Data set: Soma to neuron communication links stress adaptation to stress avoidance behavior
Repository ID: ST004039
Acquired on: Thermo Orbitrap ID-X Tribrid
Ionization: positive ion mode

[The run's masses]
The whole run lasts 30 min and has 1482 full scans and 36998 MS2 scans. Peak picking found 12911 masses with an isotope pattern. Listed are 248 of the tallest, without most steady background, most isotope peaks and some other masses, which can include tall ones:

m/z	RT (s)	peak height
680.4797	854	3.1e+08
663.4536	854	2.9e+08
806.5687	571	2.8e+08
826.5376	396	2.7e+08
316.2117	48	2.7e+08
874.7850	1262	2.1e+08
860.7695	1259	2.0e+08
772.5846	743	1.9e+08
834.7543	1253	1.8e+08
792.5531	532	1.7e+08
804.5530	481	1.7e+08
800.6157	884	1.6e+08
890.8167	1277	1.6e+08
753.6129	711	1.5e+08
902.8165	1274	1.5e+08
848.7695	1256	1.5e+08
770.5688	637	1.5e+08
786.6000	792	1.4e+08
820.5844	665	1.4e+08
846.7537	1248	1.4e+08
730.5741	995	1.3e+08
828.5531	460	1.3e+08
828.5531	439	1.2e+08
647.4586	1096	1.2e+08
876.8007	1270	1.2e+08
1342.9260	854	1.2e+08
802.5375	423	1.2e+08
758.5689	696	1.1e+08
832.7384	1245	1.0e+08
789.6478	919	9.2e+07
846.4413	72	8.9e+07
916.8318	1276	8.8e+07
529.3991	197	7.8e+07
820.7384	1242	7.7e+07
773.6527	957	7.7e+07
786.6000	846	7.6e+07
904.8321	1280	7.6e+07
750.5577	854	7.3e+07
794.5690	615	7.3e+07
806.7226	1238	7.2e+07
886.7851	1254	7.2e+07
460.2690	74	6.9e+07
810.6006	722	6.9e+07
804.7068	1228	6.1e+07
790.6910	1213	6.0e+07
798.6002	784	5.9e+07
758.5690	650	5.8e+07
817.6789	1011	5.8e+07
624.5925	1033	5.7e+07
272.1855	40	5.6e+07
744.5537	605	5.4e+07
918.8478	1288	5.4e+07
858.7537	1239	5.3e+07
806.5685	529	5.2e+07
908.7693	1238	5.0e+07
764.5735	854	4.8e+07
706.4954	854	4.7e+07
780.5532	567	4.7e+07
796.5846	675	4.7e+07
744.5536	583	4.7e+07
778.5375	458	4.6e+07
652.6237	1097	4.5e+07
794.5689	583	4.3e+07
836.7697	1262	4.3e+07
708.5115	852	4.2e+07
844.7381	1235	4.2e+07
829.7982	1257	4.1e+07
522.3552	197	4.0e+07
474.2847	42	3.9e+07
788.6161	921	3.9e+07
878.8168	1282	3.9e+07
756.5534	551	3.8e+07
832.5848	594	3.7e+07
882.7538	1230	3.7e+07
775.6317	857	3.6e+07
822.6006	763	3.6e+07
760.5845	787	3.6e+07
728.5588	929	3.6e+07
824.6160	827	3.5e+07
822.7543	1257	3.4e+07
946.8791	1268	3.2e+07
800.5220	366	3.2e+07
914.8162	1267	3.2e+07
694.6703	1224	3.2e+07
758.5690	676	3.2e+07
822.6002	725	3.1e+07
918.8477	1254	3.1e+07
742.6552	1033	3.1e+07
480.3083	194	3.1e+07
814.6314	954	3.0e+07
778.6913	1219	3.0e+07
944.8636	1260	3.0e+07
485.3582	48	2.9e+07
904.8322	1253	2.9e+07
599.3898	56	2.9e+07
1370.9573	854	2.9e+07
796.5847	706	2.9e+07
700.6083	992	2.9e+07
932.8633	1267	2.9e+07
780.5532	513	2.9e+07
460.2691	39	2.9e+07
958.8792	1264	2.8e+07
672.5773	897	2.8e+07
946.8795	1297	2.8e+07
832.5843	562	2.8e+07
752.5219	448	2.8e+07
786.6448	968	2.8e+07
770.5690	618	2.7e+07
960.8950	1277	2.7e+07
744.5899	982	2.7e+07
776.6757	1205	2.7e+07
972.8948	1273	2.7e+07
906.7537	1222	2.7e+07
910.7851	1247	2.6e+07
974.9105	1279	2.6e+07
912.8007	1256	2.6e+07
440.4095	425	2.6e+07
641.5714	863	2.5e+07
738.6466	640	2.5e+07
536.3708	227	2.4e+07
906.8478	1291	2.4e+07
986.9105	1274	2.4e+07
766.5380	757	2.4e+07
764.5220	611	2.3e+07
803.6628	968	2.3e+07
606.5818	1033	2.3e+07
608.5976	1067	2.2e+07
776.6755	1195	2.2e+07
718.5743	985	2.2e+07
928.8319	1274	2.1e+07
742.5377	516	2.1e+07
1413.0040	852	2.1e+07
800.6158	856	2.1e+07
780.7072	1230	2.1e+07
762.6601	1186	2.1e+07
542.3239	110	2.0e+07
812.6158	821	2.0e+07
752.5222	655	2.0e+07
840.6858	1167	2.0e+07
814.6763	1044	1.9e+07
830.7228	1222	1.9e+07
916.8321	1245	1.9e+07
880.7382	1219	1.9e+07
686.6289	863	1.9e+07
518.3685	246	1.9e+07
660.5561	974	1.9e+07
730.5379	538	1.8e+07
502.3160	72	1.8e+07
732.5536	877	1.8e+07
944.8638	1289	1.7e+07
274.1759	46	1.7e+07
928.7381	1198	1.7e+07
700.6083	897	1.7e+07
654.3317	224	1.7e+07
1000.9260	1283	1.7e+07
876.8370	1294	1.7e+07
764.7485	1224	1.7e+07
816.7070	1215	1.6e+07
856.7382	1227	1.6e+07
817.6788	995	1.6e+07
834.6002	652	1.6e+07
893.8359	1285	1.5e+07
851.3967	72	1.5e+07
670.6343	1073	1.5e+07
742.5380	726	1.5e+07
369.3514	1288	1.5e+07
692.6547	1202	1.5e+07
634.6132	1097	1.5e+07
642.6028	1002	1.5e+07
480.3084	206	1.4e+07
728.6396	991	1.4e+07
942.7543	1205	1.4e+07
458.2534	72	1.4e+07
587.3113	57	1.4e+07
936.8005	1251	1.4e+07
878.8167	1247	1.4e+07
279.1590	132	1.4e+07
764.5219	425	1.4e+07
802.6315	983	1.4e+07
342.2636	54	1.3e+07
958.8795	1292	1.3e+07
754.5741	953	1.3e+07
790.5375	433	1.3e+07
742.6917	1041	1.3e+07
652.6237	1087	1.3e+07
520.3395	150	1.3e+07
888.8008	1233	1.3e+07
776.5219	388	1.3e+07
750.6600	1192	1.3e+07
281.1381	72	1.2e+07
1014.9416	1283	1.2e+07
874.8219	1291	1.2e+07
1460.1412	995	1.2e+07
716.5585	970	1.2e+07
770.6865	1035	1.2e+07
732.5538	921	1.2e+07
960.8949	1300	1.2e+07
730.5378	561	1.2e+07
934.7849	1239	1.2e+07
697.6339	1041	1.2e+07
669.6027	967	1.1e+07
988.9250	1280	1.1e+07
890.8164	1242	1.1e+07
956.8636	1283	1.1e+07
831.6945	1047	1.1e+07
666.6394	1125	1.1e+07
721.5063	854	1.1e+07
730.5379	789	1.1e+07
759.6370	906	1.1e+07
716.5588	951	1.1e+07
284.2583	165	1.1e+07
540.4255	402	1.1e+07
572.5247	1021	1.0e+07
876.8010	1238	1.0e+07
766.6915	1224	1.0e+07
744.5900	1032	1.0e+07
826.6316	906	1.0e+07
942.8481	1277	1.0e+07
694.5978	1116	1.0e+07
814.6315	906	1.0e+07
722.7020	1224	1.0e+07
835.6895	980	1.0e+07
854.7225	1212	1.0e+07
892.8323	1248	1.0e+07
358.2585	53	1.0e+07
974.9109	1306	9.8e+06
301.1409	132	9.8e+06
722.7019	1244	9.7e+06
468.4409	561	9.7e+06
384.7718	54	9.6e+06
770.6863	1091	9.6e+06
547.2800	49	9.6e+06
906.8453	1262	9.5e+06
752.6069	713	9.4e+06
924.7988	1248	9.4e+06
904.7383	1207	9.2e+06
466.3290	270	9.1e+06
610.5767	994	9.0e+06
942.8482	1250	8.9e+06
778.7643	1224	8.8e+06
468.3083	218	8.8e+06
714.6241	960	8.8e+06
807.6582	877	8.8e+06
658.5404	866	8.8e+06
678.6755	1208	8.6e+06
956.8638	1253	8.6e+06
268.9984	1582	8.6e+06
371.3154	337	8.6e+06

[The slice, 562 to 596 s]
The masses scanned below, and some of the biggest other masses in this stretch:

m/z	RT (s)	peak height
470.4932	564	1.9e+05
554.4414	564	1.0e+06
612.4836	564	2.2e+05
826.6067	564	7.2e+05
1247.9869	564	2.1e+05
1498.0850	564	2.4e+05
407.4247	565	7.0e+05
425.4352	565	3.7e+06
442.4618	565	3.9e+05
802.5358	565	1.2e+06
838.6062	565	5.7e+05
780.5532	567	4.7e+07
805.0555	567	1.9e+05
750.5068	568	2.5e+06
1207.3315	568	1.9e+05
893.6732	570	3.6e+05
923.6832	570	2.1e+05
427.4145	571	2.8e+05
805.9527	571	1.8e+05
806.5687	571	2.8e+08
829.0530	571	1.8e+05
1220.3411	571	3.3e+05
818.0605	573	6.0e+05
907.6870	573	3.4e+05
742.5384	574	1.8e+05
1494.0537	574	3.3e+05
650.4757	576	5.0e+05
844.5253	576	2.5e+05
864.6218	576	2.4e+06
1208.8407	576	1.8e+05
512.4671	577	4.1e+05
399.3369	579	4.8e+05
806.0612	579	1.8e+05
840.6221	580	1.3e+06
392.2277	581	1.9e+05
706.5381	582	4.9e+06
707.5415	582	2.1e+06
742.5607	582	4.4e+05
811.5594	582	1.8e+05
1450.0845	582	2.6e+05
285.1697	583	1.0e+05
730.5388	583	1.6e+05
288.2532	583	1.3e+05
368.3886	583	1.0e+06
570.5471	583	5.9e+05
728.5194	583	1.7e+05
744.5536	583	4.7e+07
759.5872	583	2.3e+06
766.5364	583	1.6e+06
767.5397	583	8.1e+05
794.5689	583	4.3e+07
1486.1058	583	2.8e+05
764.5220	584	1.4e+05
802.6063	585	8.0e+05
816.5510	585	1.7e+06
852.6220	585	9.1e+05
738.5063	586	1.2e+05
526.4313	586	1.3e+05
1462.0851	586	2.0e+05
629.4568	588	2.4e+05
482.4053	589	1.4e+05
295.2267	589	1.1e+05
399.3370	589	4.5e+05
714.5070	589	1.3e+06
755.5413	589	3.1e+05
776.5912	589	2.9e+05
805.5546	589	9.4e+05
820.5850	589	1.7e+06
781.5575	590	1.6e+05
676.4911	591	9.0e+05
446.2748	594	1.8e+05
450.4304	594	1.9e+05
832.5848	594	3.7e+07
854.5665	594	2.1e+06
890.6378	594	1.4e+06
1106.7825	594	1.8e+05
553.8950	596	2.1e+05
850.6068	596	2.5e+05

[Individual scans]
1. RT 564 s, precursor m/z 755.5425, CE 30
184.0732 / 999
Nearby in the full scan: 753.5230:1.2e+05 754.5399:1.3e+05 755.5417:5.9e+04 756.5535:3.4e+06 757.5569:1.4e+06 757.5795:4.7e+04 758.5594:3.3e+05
[M+H]+ of C42H76NO8P; a weak lead is CCCCCC=CCC=CCC=CCC=CCCCC(=O)OCC(COP(=O)(O)OCCN(C)C)OC(=O)CCCCCCCCCCCCCC or something close to it. The selected precursor is its M+1 isotope peak. Estimated probability 0.50.

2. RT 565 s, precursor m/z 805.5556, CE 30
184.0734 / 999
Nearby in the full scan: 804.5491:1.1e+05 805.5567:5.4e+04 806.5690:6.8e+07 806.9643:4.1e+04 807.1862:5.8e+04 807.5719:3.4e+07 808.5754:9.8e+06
Probably PC 38:7, C46H78NO8P, as [M+H]+. The selected precursor is its M+1 isotope peak. Estimated probability 0.88. The spectrum may be mixed.

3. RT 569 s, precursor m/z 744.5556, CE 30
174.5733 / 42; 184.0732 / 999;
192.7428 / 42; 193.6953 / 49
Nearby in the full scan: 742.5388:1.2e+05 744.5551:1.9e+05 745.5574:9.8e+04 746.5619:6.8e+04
Best ion formula, uncertain: C41H79NO8P+.
Assigned peaks: 184.0732 = C5H15NO4P+

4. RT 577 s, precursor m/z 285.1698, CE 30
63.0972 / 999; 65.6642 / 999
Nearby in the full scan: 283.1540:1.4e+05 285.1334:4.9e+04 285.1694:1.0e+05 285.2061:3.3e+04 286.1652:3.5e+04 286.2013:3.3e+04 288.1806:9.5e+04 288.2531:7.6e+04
Best ion formula, uncertain: C15H25O5+. Another ion of the same compound would help confirm this. Some main peaks are unassigned, so the spectrum may be mixed.

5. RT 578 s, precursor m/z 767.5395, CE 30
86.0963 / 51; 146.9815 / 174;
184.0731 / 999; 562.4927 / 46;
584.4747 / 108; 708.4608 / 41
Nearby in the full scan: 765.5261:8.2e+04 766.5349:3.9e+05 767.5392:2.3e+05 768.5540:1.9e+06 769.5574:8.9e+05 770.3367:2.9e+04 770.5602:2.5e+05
The ion is C41H78NNaO8P+. Estimated probability 0.97. Class: Glycerophospholipids. The selected precursor is its M+1 isotope peak.

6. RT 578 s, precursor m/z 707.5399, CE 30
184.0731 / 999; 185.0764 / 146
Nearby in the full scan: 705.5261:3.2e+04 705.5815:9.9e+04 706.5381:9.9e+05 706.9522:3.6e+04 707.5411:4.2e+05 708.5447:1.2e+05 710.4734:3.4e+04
A weak lead: PC 30:0, C38H76NO8P, [M+H]+. The selected precursor is its M+1 isotope peak. Estimated probability 0.67.

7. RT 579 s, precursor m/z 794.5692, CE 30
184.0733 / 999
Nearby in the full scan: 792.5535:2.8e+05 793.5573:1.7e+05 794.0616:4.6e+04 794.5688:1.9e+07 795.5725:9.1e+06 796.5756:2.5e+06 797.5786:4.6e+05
C45H81NO8P+; most likely C45H80NO8P as [M+H]+. No structure assigned. Estimated probability 1.00.
Assigned peaks: 184.0733 = C5H15NO4P+

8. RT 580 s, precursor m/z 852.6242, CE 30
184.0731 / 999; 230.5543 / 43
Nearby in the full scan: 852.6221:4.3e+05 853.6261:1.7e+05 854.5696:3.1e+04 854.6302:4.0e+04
Best ion formula, uncertain: C47H87N3O8P+. Another ion of the same compound would help confirm this. Estimated probability 0.71.
Assigned peaks: 184.0731 = C5H15NO4P+

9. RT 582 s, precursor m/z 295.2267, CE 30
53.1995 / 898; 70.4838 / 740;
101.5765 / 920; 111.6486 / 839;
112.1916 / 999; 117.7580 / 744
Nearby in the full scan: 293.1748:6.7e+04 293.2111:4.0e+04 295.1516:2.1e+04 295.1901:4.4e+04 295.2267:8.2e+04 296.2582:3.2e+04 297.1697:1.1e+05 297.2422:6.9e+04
Best ion formula, uncertain: C18H31O3+. Another ion of the same compound would help confirm this. Some main peaks are unassigned, so the spectrum may be mixed.

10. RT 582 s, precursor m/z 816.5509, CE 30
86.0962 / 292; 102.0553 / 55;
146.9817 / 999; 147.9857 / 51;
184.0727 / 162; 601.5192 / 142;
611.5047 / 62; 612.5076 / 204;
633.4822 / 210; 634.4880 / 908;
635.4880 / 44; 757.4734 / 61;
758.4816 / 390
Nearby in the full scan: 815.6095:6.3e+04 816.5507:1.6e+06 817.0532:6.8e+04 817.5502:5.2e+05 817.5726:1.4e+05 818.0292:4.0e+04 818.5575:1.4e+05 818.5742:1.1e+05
Appears at about the same time as scan 7, and the two masses fit one molecule, C45H80NO8P, as [M+H]+ there and [M+Na]+ here. The ion is then C45H80NNaO8P+.
Assigned peaks: 633.4822 = C33H71NaO7P+; 612.5076 = C34H72NNaO4P+; 601.5192 = C39H69O4+; 146.9817 = C2H5NaO4P+; 102.0553 = C4H8NO2+; 86.0962 = C5H12N+

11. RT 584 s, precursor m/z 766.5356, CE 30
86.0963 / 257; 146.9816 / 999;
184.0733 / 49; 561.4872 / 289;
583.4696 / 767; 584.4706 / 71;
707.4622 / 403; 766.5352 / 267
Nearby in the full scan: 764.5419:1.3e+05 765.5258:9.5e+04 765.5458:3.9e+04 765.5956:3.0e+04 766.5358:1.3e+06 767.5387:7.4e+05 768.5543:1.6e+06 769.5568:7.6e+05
C41H78NNaO8P+; most likely C41H78NO8P as [M+Na]+. No structure assigned. Estimated probability 0.97. Class: Glycerophospholipids.
Assigned peaks: 766.5352 = C41H78NNaO8P+ precursor; 707.4622 = C38H69NaO8P+; 561.4872 = C36H65O4+; 146.9816 = C2H5NaO4P+; 86.0963 = C5H12N+

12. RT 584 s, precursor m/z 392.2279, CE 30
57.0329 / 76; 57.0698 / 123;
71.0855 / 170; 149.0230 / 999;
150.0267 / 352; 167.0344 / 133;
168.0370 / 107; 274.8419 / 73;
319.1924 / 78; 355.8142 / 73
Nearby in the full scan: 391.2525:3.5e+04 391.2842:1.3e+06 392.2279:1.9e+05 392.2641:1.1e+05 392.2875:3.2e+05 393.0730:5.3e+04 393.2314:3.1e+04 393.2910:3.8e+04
Best ion formula, uncertain: C18H34NO8+. The call may need more than this one scan. Estimated probability 0.73. The spectrum may be mixed.
Assigned peaks: 167.0344 = C8H7O4+; 149.0230 = C8H5O3+; 71.0855 = C5H11+; 57.0698 = C4H9+; 57.0329 = C3H5O+

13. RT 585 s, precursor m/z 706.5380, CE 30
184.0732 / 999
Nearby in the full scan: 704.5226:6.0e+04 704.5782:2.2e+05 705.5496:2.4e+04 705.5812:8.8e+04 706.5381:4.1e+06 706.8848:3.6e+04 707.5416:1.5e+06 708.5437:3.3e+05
C38H77NO8P+; most likely C38H76NO8P as [M+H]+. No structure assigned. Estimated probability 0.97. Class: Glycerophospholipids.
Assigned peaks: 184.0732 = C5H15NO4P+

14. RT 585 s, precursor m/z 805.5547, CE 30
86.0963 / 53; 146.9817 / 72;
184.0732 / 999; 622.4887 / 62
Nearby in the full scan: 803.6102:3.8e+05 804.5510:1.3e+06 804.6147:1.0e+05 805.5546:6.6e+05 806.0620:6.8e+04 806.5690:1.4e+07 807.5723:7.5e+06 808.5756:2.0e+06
The ion is C44H80NNaO8P+. The selected precursor is its M+1 isotope peak. Estimated probability 0.97.

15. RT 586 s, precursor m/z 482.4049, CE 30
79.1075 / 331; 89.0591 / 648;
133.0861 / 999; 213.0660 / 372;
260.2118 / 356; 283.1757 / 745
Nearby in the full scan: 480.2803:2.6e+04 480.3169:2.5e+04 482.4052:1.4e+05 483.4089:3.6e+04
[M+NH4]+ of C25H52O7; a weak lead is CCCCCCCCCCCCCOCCOCCOCCOCCOCCOCCO or something close to it.

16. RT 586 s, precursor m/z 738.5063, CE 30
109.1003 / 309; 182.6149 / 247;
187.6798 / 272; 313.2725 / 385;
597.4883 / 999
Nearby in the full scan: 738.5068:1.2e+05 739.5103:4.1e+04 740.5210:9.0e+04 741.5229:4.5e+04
The ion is C41H73NO8P+. Estimated probability 0.99. Class: Glycerophospholipids.
Assigned peaks: 597.4883 = C39H65O4+; 313.2725 = C19H37O3+; 109.1003 = C8H13+

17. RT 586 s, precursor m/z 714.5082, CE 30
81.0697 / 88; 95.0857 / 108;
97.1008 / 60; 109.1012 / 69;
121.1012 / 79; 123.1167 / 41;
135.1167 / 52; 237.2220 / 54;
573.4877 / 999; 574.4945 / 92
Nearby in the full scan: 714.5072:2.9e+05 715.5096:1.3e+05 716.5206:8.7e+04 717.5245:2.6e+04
Lipid: PE 34:3 (C39H72NO8P, [M+H]+).
Assigned peaks: 574.4945 = C33H69NO4P+; 573.4877 = C37H65O4+; 135.1167 = C10H15+; 123.1167 = C9H15+; 121.1012 = C9H13+; 109.1012 = C8H13+; 97.1008 = C7H13+; 95.0857 = C7H11+; 81.0697 = C6H9+

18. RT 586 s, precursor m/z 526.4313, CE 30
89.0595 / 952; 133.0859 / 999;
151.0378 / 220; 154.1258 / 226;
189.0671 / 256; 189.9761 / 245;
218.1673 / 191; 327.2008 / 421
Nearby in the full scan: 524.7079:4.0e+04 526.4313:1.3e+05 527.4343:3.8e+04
C27H60NO8+; most likely C27H56O8 as [M+NH4]+. No structure assigned. Estimated probability 0.94. Class: Organooxygen compounds.
Assigned peaks: 327.2008 = C14H31O8+; 151.0378 = C8H7O3+

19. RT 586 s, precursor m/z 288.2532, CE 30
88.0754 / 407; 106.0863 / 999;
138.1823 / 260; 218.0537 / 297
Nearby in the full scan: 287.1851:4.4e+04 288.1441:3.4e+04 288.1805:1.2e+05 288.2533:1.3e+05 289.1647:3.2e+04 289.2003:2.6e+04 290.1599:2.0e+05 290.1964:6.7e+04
[M+H]+ of C16H33NO3; a weak lead is Lauryl diethanolamide, CCCCCCCCCCCC(=O)N(CCO)CCO or something close to it. Estimated probability 0.52. The spectrum may be mixed.
Possible structures for C16H33NO3 [M+H]+ (probability): Lauryl diethanolamide, CCCCCCCCCCCC(=O)N(CCO)CCO 32%; not listed 68%
Assigned peaks: 106.0863 = C4H12NO2+; 88.0754 = C4H10NO+

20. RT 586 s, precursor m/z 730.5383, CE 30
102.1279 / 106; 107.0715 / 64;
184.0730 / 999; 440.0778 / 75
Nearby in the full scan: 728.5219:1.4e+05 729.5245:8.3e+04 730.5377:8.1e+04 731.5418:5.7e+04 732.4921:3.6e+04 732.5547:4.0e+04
C40H77NO8P+; most likely C40H76NO8P as [M+H]+. No structure assigned. Estimated probability 0.89. Class: Glycerophospholipids.
Assigned peaks: 184.0730 = C5H15NO4P+; 102.1279 = C6H16N+

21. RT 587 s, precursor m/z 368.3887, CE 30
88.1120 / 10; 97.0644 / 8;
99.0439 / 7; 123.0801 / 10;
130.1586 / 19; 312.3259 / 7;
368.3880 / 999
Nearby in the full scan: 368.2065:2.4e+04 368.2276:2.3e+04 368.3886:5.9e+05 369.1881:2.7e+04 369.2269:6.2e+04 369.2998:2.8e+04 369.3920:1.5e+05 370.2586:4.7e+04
Best ion formula, uncertain: C24H50NO+. Estimated probability 0.77.
Assigned peaks: 368.3880 = C24H50NO+ precursor; 312.3259 = C20H42NO+; 130.1586 = C8H20N+; 97.0644 = C6H9O+; 88.1120 = C5H14N+

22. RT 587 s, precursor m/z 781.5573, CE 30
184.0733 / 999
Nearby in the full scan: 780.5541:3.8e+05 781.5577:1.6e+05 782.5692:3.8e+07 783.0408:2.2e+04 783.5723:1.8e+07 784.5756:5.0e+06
Lipid PC 36:5 (C44H78NO8P, [M+H]+); chains and positions are not fixed. The selected precursor is its M+1 isotope peak. Estimated probability 0.90.

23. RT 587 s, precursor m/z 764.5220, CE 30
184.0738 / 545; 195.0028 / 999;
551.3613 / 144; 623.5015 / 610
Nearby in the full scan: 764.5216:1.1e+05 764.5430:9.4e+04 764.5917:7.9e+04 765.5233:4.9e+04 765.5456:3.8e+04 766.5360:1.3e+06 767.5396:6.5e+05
Best ion formula, uncertain: C43H75NO8P+. Estimated probability 0.71. The spectrum may be mixed.
Assigned peaks: 623.5015 = C41H67O4+; 184.0738 = C5H15NO4P+

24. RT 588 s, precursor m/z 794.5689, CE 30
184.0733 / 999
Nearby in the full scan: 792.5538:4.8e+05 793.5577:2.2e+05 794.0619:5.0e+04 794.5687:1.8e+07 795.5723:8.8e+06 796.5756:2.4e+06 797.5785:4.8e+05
C45H81NO8P+; most likely C45H80NO8P as [M+H]+. No structure assigned. Estimated probability 1.00. Class: Glycerophospholipids.
Assigned peaks: 184.0733 = C5H15NO4P+

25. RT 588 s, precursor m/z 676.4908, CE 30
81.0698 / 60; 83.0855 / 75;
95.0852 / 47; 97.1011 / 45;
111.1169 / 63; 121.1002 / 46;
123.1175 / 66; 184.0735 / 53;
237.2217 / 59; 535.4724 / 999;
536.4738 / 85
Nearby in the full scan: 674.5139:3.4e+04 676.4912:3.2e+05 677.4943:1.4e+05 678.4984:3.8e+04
The ion is C36H71NO8P+. Estimated probability 1.00. Class: Glycerophospholipids.
Assigned peaks: 535.4724 = C34H63O4+; 237.2217 = C16H29O+; 184.0735 = C5H15NO4P+; 123.1175 = C9H15+; 121.1002 = C9H13+; 111.1169 = C8H15+; 97.1011 = C7H13+; 95.0852 = C7H11+; 83.0855 = C6H11+; 81.0698 = C6H9+

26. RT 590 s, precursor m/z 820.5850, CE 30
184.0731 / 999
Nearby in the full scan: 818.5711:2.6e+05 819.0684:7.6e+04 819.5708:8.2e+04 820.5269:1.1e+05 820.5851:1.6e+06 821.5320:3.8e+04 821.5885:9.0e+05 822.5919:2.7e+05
C47H83NO8P+; most likely C47H82NO8P as [M+H]+. No structure assigned. Estimated probability 0.96. Class: Glycerophospholipids.
Assigned peaks: 184.0731 = C5H15NO4P+

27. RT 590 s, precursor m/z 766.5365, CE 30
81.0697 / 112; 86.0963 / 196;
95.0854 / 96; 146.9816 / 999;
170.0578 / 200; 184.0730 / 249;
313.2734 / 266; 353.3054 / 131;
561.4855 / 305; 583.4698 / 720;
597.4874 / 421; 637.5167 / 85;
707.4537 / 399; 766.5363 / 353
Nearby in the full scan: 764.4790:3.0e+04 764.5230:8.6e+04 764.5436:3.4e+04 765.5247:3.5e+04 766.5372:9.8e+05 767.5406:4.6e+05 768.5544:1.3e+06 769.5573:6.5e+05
Best ion formula, uncertain: C41H78NNaO8P+.
Assigned peaks: 766.5363 = C41H78NNaO8P+ precursor; 597.4874 = C39H65O4+; 353.3054 = C22H41O3+; 313.2734 = C19H37O3+; 146.9816 = C2H5NaO4P+; 95.0854 = C7H11+; 86.0963 = C5H12N+; 81.0697 = C6H9+

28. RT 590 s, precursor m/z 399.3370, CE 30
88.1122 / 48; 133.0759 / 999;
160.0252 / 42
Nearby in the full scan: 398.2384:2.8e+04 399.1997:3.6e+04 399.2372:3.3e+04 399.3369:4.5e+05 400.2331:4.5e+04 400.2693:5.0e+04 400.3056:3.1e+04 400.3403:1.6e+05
The ion is C26H43N2O+. Estimated probability 0.97.
Assigned peaks: 133.0759 = C8H9N2+; 88.1122 = C5H14N+

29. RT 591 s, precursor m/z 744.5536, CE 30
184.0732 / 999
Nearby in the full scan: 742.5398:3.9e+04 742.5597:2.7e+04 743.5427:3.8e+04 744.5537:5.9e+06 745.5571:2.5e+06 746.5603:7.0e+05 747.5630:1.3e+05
C41H79NO8P+; most likely C41H78NO8P as [M+H]+. No structure assigned. Estimated probability 1.00.
Assigned peaks: 184.0732 = C5H15NO4P+

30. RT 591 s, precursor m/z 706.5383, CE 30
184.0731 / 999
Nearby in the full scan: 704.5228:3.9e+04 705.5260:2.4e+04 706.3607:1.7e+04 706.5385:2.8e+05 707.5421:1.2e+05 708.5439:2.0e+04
phosphatidylcholine; PC 30:0; C38H76NO8P; [M+H]+. Only the total of carbons and double bonds is known.
Assigned peaks: 184.0731 = C5H15NO4P+

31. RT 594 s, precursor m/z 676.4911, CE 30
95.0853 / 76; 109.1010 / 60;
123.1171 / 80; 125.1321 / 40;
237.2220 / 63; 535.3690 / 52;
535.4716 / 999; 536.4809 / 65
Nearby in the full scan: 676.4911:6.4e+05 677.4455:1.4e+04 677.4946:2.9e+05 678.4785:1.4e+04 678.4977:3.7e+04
Fragments are those of a phosphatidylethanolamine. Mass fits PE 31:1, C36H70NO8P, as [M+H]+. Only the total of carbons and double bonds is known.
Assigned peaks: 535.4716 = C34H63O4+; 125.1321 = C9H17+; 123.1171 = C9H15+; 109.1010 = C8H13+; 95.0853 = C7H11+

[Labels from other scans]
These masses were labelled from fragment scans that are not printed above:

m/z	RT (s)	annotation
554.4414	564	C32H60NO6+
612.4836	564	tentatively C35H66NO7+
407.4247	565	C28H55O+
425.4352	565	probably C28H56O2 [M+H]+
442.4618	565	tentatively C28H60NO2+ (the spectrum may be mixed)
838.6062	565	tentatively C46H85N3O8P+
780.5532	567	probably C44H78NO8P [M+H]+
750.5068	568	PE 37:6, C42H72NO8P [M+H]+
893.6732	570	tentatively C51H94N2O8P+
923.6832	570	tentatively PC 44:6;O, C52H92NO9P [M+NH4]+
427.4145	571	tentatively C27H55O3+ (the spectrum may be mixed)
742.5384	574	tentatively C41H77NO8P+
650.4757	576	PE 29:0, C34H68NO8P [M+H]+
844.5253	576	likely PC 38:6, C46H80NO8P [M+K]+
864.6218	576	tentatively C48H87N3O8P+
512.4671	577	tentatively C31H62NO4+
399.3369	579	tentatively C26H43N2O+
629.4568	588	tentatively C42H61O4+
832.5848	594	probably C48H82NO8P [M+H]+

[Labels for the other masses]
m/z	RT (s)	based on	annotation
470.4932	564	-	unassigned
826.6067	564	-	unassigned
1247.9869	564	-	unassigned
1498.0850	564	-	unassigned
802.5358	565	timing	probably [M+Na]+ of the molecule that gives 780.5532 (C44H78NO8P)
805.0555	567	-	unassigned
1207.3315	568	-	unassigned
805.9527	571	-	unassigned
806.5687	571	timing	probably [M+H]+ of the molecule that gives 844.5253 (likely PC 38:6)
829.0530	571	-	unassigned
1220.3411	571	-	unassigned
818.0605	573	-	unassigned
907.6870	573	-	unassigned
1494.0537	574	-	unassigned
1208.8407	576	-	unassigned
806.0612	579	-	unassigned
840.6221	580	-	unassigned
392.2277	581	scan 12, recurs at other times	tentatively C18H34NO8+ (the spectrum may be mixed) (perhaps background, or a peak's tail)
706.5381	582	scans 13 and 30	PC 30:0, C38H76NO8P [M+H]+
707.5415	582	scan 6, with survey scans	probably an isotope peak of 706.5381
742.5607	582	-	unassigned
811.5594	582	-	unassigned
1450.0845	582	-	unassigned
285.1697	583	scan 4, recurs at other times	tentatively C15H25O5+ (the spectrum may be mixed) (perhaps background, or a peak's tail)
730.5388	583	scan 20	probably C40H76NO8P [M+H]+
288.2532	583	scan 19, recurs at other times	tentatively Lauryl diethanolamide or an isomer, C16H33NO3 [M+H]+ (the spectrum may be mixed), usually a lab contaminant (perhaps background, or a peak's tail)
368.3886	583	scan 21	tentatively C24H50NO+
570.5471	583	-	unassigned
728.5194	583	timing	probably [M+Na]+ of the molecule that gives 706.5381 (PC 30:0)
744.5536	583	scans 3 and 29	probably C41H78NO8P [M+H]+
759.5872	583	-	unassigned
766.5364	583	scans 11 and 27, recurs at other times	probably C41H78NO8P [M+Na]+ (perhaps background, or a peak's tail)
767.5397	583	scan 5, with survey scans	probably an isotope peak of 766.5364
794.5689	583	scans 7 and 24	probably C45H80NO8P [M+H]+
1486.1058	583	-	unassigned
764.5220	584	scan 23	tentatively C43H75NO8P+ (the spectrum may be mixed)
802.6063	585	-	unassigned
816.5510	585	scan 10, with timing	probably [M+Na]+ of the molecule that gives 794.5689 (C45H80NO8P)
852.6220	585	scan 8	tentatively C47H87N3O8P+
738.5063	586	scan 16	C41H73NO8P+
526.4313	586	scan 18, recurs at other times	probably C27H56O8 [M+NH4]+ (perhaps background, or a peak's tail)
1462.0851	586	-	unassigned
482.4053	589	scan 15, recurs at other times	tentatively CCCCCCCCCCCCCOCCOCCOCCOCCOCCOCCO or an isomer, C25H52O7 [M+NH4]+, usually a lab contaminant (perhaps background, or a peak's tail)
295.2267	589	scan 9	tentatively C18H31O3+ (the spectrum may be mixed)
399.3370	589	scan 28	C26H43N2O+
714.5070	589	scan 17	PE 34:3, C39H72NO8P [M+H]+
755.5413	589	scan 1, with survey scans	probably an isotope peak of 754.5381
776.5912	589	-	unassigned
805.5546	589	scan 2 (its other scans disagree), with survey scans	probably an isotope peak of 804.5511
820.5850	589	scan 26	probably C47H82NO8P [M+H]+
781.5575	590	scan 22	perhaps an isotope peak of C44H79NO8P+
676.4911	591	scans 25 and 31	PE 31:1, C36H70NO8P [M+H]+
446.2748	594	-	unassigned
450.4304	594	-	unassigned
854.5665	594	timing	probably [M+Na]+ of the molecule that gives 832.5848 (C48H82NO8P)
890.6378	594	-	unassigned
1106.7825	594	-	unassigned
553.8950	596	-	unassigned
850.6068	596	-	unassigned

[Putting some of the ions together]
- At 567 s, 2 masses probably come from one molecule, C44H78NO8P: 780.5532 [M+H]+ and 802.5358 [M+Na]+.
- At 576 s, 2 masses probably come from one molecule, likely PC 38:6 (C46H80NO8P): 844.5253 [M+K]+ and 806.5687 [M+H]+.
- At 582 s, 2 masses probably come from one molecule, PC 30:0 (C38H76NO8P): 706.5381 [M+H]+ and 728.5194 [M+Na]+.
- At 583 s, 2 masses probably come from one molecule, C45H80NO8P: 794.5689 [M+H]+ and 816.5510 [M+Na]+.
- At 594 s, 2 masses probably come from one molecule, C48H82NO8P: 832.5848 [M+H]+ and 854.5665 [M+Na]+.